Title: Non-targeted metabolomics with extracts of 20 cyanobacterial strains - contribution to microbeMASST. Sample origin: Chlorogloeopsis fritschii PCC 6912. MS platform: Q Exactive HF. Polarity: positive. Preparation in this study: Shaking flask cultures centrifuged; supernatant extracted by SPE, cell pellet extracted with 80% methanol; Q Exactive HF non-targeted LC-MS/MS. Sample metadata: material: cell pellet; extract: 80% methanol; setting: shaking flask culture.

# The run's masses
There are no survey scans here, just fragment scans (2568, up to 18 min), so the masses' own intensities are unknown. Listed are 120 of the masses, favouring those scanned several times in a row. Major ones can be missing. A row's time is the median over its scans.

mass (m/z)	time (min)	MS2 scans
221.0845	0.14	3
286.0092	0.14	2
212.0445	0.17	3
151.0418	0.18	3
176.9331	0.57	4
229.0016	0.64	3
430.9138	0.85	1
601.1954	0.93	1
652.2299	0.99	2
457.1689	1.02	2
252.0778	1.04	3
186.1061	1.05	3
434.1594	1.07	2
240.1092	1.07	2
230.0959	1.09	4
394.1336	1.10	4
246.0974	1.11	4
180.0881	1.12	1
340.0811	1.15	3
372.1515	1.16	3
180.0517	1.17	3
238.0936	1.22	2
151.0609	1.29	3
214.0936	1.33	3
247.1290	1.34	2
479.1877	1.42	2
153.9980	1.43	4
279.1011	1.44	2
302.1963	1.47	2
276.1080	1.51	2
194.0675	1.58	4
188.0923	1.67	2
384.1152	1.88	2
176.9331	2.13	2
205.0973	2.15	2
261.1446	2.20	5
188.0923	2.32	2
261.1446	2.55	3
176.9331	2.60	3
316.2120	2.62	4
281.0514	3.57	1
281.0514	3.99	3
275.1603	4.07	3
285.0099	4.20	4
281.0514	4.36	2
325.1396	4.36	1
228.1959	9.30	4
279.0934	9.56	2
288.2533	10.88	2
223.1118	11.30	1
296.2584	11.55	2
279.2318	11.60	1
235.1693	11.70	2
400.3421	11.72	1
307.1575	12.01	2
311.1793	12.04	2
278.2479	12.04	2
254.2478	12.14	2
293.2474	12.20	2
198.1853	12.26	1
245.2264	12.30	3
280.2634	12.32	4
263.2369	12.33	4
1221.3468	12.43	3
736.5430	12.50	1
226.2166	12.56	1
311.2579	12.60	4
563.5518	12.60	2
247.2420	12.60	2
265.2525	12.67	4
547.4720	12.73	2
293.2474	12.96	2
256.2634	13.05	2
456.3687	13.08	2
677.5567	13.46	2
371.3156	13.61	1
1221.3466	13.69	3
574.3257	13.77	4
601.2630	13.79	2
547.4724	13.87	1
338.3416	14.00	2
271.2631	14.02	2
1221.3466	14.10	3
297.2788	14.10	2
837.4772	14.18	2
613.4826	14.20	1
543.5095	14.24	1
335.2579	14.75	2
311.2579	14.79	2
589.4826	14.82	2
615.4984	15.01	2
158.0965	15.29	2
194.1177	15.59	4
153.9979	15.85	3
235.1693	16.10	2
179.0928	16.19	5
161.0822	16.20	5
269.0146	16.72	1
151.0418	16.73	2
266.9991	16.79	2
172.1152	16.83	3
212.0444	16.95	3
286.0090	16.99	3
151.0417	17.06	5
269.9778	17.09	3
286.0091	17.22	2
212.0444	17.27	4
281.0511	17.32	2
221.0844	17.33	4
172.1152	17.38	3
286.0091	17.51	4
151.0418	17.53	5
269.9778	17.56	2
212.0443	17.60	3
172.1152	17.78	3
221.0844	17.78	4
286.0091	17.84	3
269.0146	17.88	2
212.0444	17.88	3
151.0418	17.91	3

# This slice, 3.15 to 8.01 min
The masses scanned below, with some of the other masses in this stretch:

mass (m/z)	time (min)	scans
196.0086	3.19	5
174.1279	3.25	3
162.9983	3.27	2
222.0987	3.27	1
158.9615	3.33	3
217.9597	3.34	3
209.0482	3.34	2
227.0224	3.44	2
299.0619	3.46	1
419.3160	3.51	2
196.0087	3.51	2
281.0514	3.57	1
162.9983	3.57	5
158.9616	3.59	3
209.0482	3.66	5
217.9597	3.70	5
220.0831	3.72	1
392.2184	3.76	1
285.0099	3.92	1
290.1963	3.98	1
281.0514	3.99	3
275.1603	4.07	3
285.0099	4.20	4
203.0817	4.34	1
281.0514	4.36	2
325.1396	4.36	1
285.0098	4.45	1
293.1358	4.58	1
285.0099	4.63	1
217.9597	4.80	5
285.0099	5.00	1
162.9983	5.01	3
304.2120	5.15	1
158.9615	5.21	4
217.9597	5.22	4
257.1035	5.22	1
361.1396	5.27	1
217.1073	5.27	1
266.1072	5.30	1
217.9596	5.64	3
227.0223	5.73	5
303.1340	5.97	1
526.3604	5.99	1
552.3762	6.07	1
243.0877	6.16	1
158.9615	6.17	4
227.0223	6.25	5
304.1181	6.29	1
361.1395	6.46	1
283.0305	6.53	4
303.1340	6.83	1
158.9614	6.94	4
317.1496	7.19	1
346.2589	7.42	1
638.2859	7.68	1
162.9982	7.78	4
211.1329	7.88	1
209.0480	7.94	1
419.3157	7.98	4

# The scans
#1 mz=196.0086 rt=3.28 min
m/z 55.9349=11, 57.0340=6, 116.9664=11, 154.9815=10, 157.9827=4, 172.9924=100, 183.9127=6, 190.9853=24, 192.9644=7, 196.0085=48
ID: Likely inorganic or metal-containing ion.

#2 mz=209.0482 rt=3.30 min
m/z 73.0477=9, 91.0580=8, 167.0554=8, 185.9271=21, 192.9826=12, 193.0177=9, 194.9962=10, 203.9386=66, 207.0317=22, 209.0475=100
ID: Likely inorganic or metal-containing ion. This scan alone may not settle the call.

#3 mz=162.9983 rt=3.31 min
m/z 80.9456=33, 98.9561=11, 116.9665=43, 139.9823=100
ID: Likely inorganic or metal-containing ion.

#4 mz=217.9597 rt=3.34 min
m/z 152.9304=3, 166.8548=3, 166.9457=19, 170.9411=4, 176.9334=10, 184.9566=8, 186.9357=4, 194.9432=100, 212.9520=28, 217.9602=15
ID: Likely inorganic or metal-containing ion.

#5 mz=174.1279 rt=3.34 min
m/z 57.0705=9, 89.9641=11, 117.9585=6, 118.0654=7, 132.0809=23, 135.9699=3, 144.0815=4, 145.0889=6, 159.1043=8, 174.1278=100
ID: [M+H]+ of C12H15N; best candidate, uncertain: 2,2,4-Trimethyl-1,2-dihydroquinoline, CC1=CC(C)(C)Nc2ccccc21.
Ranked candidates for C12H15N [M+H]+:
- 2,2,4-Trimethyl-1,2-dihydroquinoline, CC1=CC(C)(C)Nc2ccccc21, p=60%
- 3-tert-butyl-1H-indole, CC(C)(C)c1c[nH]c2ccccc12, p=6%
- 2-tert-butyl-3H-indole, CC(C)(C)C1=Nc2ccccc2C1, p=4%
- none of these, p=30%
Peaks:
- 57.0705 C4H9+
- 118.0654 C8H8N+ (C4H8 lost)
- 132.0809 C9H10N+ (C3H6 lost)
- 144.0815 C10H10N+ (C2H6 lost)
- 145.0889 C10H11N+•
- 159.1043 C11H13N+•
- 174.1278 precursor

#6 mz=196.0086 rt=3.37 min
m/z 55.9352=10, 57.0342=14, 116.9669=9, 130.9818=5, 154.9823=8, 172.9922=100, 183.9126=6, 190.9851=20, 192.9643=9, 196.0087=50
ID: Likely inorganic or metal-containing ion.

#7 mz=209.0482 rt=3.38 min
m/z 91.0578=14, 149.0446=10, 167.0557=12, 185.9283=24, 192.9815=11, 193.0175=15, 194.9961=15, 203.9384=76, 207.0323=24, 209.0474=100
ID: Likely inorganic or metal-containing ion.

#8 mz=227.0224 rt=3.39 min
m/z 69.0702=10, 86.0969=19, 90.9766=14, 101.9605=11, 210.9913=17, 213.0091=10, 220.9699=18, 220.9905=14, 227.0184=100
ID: Likely inorganic or metal-containing ion. This scan alone may not settle the call.

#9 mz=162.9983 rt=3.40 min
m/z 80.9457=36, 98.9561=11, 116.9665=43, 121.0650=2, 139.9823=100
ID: Likely inorganic or metal-containing ion.

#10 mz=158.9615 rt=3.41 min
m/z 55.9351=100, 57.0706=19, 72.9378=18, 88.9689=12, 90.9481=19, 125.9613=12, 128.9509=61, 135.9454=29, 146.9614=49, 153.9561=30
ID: Likely salt cluster ion.

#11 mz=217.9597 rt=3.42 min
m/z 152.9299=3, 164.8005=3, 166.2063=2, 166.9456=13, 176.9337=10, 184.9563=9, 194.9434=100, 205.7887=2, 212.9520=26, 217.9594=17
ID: Likely inorganic or metal-containing ion.

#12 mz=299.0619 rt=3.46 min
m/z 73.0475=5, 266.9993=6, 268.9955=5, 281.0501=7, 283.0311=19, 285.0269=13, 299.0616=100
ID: Likely metal adduct ion.

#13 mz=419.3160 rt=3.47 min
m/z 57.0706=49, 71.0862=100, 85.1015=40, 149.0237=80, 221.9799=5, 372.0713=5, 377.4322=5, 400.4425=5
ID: Low-mass fragments fit 85.1015 C6H13+, 71.0862 C5H11+.

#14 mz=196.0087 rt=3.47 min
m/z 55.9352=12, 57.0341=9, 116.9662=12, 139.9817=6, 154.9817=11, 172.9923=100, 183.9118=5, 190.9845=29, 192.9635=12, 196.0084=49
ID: Likely inorganic or metal-containing ion.

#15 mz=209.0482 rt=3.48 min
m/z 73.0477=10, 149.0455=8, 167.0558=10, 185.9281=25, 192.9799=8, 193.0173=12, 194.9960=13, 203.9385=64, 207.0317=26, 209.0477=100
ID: Likely inorganic or metal-containing ion. This scan alone may not settle the call.

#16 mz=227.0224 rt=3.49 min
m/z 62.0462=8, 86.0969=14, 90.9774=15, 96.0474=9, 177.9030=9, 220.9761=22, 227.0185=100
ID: Likely inorganic or metal-containing ion.

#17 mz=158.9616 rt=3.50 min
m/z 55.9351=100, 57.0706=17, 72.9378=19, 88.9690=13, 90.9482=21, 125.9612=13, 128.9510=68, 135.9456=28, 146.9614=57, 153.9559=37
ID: Likely salt cluster ion.

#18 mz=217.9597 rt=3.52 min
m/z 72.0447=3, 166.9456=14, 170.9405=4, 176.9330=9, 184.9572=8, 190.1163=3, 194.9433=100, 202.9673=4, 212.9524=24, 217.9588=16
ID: Likely inorganic or metal-containing ion.

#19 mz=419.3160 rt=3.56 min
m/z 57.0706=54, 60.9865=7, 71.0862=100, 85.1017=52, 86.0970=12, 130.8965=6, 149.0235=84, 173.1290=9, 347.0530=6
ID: Low-mass fragments fit 173.1290 C8H17N2O2+, 86.0970 C5H12N+, 85.1017 C6H13+, 71.0862 C5H11+.

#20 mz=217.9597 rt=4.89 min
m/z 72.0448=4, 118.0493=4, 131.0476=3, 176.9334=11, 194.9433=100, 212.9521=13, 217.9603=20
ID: Likely inorganic or metal-containing ion.

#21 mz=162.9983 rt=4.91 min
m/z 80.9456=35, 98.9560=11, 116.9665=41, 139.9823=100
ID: Likely inorganic or metal-containing ion.

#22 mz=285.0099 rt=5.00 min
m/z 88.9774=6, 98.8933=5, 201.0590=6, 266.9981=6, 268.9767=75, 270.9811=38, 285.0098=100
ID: Likely inorganic or metal-containing ion.

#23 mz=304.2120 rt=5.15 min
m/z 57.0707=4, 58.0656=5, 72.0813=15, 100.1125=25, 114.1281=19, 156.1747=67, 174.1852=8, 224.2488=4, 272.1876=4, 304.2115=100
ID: Ion formula probably C15H30NO5+.
Peaks:
- 57.0707 C4H9+
- 58.0656 C3H8N+
- 72.0813 C4H10N+
- 100.1125 C6H14N+
- 114.1281 C7H16N+
- 156.1747 C10H22N+
- 174.1852 C10H24NO+
- 304.2115 precursor

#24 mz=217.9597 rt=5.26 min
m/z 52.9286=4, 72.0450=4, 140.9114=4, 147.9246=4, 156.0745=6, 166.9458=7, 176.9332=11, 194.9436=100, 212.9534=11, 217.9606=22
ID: Likely inorganic or metal-containing ion.

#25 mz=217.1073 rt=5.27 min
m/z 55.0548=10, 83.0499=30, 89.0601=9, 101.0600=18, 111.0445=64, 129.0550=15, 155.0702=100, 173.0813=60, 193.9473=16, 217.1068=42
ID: [M+H]+ of C10H16O5; best candidate, uncertain: Lactone G (AA-DEG), O=C1CCCCC(=O)OCCOCCO1.
Ranked candidates for C10H16O5 [M+H]+:
- Lactone G (AA-DEG), O=C1CCCCC(=O)OCCOCCO1, p=61%
- none of these, p=39%
Peaks:
- 55.0548 C4H7+
- 83.0499 C5H7O+
- 89.0601 C4H9O2+
- 101.0600 C5H9O2+
- 111.0445 C6H7O2+
- 129.0550 C6H9O3+ (C4H8O2 lost)
- 155.0702 C8H11O3+ (C2H6O2 lost)
- 173.0813 C8H13O4+ (C2H4O lost)
- 217.1068 precursor

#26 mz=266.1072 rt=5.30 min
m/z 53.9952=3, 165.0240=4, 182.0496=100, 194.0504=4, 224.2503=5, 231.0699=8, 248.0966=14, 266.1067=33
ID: [M+H]+ of C11H15N5OS, probably CSc1nc(NCC=C(C)CO)c2[nH]cnc2n1.
Ranked candidates for C11H15N5OS [M+H]+:
- CSc1nc(NCC=C(C)CO)c2[nH]cnc2n1, p=80%
- none of these, p=20%
Peaks:
- 182.0496 C6H8N5S+ from *Nc1nc(SC)nc2nc[nH]c12
- 194.0504 C7H8N5S+ from *CNc1nc(SC)nc2nc[nH]c12
- 231.0699 C11H11N4S+ (H2O + NH3 lost)
- 248.0966 C11H14N5S+ (H2O lost)
- 266.1067 precursor

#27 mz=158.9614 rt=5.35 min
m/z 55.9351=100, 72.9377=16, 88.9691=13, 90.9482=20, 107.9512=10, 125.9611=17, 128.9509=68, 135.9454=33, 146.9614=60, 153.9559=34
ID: Likely salt cluster ion.

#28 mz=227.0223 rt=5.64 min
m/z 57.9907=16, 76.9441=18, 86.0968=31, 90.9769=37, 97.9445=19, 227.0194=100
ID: Likely inorganic or metal-containing ion.

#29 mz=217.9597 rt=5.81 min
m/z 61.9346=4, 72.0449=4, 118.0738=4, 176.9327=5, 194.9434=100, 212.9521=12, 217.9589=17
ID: Likely inorganic or metal-containing ion.

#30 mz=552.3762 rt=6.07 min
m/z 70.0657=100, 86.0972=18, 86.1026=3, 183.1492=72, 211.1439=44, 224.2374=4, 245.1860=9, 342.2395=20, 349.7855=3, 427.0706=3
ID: Tentatively CC(C)CC(N)C(=O)N1CCCC1C(=O)N1CCCC1C(=O)NC(CC(C)C)C(=O)NC(CC(C)C)C(=O)O or a related isomer (C28H49N5O6, [M+H]+).
Peaks:
- 70.0657 C4H8N+
- 86.0972 C5H12N+
- 183.1492 C10H19N2O+
- 211.1439 C11H19N2O2+
- 224.2374 C15H30N+
- 245.1860 C12H25N2O3+
- 342.2395 C17H32N3O4+

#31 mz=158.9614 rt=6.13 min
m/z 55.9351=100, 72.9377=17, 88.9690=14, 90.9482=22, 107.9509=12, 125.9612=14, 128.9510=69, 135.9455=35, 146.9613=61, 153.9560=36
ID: Likely salt cluster ion.

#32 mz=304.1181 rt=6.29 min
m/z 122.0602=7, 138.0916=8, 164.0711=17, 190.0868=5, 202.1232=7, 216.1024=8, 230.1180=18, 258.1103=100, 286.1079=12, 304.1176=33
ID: Likely formula C16H17NO5 ([M+H]+, ion C16H18NO5+).

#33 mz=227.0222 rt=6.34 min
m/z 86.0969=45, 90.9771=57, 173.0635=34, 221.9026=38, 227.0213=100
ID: Likely inorganic or metal-containing ion. This scan alone may not settle the call.

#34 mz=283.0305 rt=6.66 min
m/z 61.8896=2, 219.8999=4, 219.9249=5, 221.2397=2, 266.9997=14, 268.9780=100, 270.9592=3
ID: Likely inorganic or metal-containing ion.

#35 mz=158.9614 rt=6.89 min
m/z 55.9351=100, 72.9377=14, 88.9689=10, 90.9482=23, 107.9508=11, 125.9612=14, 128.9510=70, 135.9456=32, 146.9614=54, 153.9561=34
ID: Likely salt cluster ion.

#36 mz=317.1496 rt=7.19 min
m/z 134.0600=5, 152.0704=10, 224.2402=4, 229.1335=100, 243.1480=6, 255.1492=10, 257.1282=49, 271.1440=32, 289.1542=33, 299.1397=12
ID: Likely formula C17H20N2O4 ([M+H]+, ion C17H21N2O4+).
Ranked candidates for C17H20N2O4 [M+H]+:
- CCC1=C(C)C(=O)NC1=Cc1[nH]c(C=O)c(CCC(=O)O)c1C (in silico), p=11%
- CCC1=C(C)C(=Cc2[nH]c(C=O)c(CCC(=O)O)c2C)NC1=O (in silico), p=5%
- none of these, p=84%
Peaks:
- 134.0600 C8H8NO+
- 152.0704 C8H10NO2+
- 229.1335 C14H17N2O+ (C3H4O3 lost)
- 255.1492 C16H19N2O+ (CH2O3 lost)
- 271.1440 C16H19N2O2+ (CH2O2 lost)
- 299.1397 C17H19N2O3+ (H2O lost)

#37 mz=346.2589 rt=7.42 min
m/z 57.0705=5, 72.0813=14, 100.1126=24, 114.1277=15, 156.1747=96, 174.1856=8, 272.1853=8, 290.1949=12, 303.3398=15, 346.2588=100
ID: Likely formula C18H35NO5 ([M+H]+, ion C18H36NO5+). Likely class: Carboxylic acids and derivatives.
Peaks:
- 57.0705 C4H9+
- 72.0813 C4H10N+
- 100.1126 C6H14N+
- 114.1277 C7H16N+
- 156.1747 C10H22N+
- 174.1856 C10H24NO+
- 346.2588 precursor

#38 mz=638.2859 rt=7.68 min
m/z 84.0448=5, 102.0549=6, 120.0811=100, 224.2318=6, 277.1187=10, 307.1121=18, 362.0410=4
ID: Tentative formulas, best first: C37H40N3O7+ 0.21. Low-mass fragments fit 120.0811 C8H10N+, 102.0549 C4H8NO2+, 84.0448 C4H6NO+.

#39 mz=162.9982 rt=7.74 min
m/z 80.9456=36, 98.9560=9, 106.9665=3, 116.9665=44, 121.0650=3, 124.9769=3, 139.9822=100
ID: Likely inorganic or metal-containing ion.

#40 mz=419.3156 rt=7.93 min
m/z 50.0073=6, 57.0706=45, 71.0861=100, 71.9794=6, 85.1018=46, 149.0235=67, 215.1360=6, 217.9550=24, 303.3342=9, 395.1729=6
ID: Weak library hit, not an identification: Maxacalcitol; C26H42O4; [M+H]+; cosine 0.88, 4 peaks. Tentative formulas, best first: C26H43O4+ 0.79. Top candidate: [M+H]+ of C26H42O4. If C26H43O4+: fragment formulas: 149.0235 C8H5O3+, 85.1018 C6H13+, 71.0861 C5H11+, 57.0706 C4H9+.

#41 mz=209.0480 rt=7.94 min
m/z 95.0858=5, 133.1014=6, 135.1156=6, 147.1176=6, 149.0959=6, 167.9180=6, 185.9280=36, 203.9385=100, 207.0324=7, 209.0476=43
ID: Likely inorganic or metal-containing ion.

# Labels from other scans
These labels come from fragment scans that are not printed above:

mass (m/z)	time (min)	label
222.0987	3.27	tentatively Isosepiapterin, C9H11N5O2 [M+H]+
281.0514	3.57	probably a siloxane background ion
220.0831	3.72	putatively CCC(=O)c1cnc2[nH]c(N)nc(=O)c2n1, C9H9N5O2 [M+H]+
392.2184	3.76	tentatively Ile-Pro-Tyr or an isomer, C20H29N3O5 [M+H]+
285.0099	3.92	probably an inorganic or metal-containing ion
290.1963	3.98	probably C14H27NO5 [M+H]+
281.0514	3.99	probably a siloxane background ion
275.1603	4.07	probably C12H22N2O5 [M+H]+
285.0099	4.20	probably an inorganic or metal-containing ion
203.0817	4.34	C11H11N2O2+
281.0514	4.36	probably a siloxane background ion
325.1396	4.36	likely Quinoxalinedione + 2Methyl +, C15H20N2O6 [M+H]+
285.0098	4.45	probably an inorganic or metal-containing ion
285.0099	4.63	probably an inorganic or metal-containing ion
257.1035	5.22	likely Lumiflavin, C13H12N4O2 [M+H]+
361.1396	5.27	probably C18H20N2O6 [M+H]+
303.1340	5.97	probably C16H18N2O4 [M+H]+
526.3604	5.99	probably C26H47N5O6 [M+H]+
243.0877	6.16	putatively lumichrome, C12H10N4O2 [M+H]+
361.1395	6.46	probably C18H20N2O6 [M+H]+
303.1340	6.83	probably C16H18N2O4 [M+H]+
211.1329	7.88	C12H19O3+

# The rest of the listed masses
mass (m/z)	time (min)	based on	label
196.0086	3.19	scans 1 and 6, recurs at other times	probably an inorganic or metal-containing ion (perhaps background, or a peak's tail)
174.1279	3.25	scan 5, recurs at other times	tentatively 2,2,4-Trimethyl-1,2-dihydroquinoline, C12H15N [M+H]+, usually a lab contaminant (perhaps background, or a peak's tail)
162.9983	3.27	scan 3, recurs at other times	probably an inorganic or metal-containing ion (perhaps background, or a peak's tail)
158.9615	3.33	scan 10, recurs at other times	probably a salt cluster ion (perhaps background, or a peak's tail)
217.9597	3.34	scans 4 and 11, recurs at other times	probably an inorganic or metal-containing ion (perhaps background, or a peak's tail)
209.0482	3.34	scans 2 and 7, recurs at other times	probably an inorganic or metal-containing ion (perhaps background, or a peak's tail)
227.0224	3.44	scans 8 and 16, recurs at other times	probably an inorganic or metal-containing ion (perhaps background, or a peak's tail)
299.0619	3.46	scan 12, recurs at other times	probably a metal adduct ion (perhaps background, or a peak's tail)
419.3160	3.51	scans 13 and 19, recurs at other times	unassigned (perhaps background, or a peak's tail)
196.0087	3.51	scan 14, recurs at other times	probably an inorganic or metal-containing ion (perhaps background, or a peak's tail)
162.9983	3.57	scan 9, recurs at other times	probably an inorganic or metal-containing ion (perhaps background, or a peak's tail)
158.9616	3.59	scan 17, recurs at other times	probably a salt cluster ion (perhaps background, or a peak's tail)
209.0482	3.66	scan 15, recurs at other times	probably an inorganic or metal-containing ion (perhaps background, or a peak's tail)
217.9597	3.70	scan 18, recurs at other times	probably an inorganic or metal-containing ion (perhaps background, or a peak's tail)
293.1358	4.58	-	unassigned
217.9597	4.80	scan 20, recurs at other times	probably an inorganic or metal-containing ion (perhaps background, or a peak's tail)
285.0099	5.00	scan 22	probably an inorganic or metal-containing ion
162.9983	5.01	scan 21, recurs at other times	probably an inorganic or metal-containing ion (perhaps background, or a peak's tail)
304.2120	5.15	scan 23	tentatively C15H30NO5+
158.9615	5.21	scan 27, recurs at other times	probably a salt cluster ion (perhaps background, or a peak's tail)
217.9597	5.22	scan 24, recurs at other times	probably an inorganic or metal-containing ion (perhaps background, or a peak's tail)
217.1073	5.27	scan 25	tentatively Lactone G (AA-DEG), C10H16O5 [M+H]+, usually a lab contaminant
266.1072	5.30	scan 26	likely CSc1nc(NCC=C(C)CO)c2[nH]cnc2n1, C11H15N5OS [M+H]+
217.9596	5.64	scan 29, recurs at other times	probably an inorganic or metal-containing ion (perhaps background, or a peak's tail)
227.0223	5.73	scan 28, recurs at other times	probably an inorganic or metal-containing ion (perhaps background, or a peak's tail)
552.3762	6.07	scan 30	tentatively CC(C)CC(N)C(=O)N1CCCC1C(=O)N1CCCC1C(=O)NC(CC(C)C)C(=O)NC(CC(C)C)C(=O)O or an isomer, C28H49N5O6 [M+H]+
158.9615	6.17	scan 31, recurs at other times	probably a salt cluster ion (perhaps background, or a peak's tail)
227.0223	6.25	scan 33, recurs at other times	probably an inorganic or metal-containing ion (perhaps background, or a peak's tail)
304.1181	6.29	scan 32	probably C16H17NO5 [M+H]+
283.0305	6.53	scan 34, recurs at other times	probably an inorganic or metal-containing ion (perhaps background, or a peak's tail)
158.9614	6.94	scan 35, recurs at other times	probably a salt cluster ion (perhaps background, or a peak's tail)
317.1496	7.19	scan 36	probably C17H20N2O4 [M+H]+
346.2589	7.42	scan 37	probably C18H35NO5 [M+H]+
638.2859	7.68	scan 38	unassigned
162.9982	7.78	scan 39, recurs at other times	probably an inorganic or metal-containing ion (perhaps background, or a peak's tail)
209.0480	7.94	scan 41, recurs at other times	probably an inorganic or metal-containing ion (perhaps background, or a peak's tail)
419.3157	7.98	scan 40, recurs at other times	unassigned (perhaps background, or a peak's tail)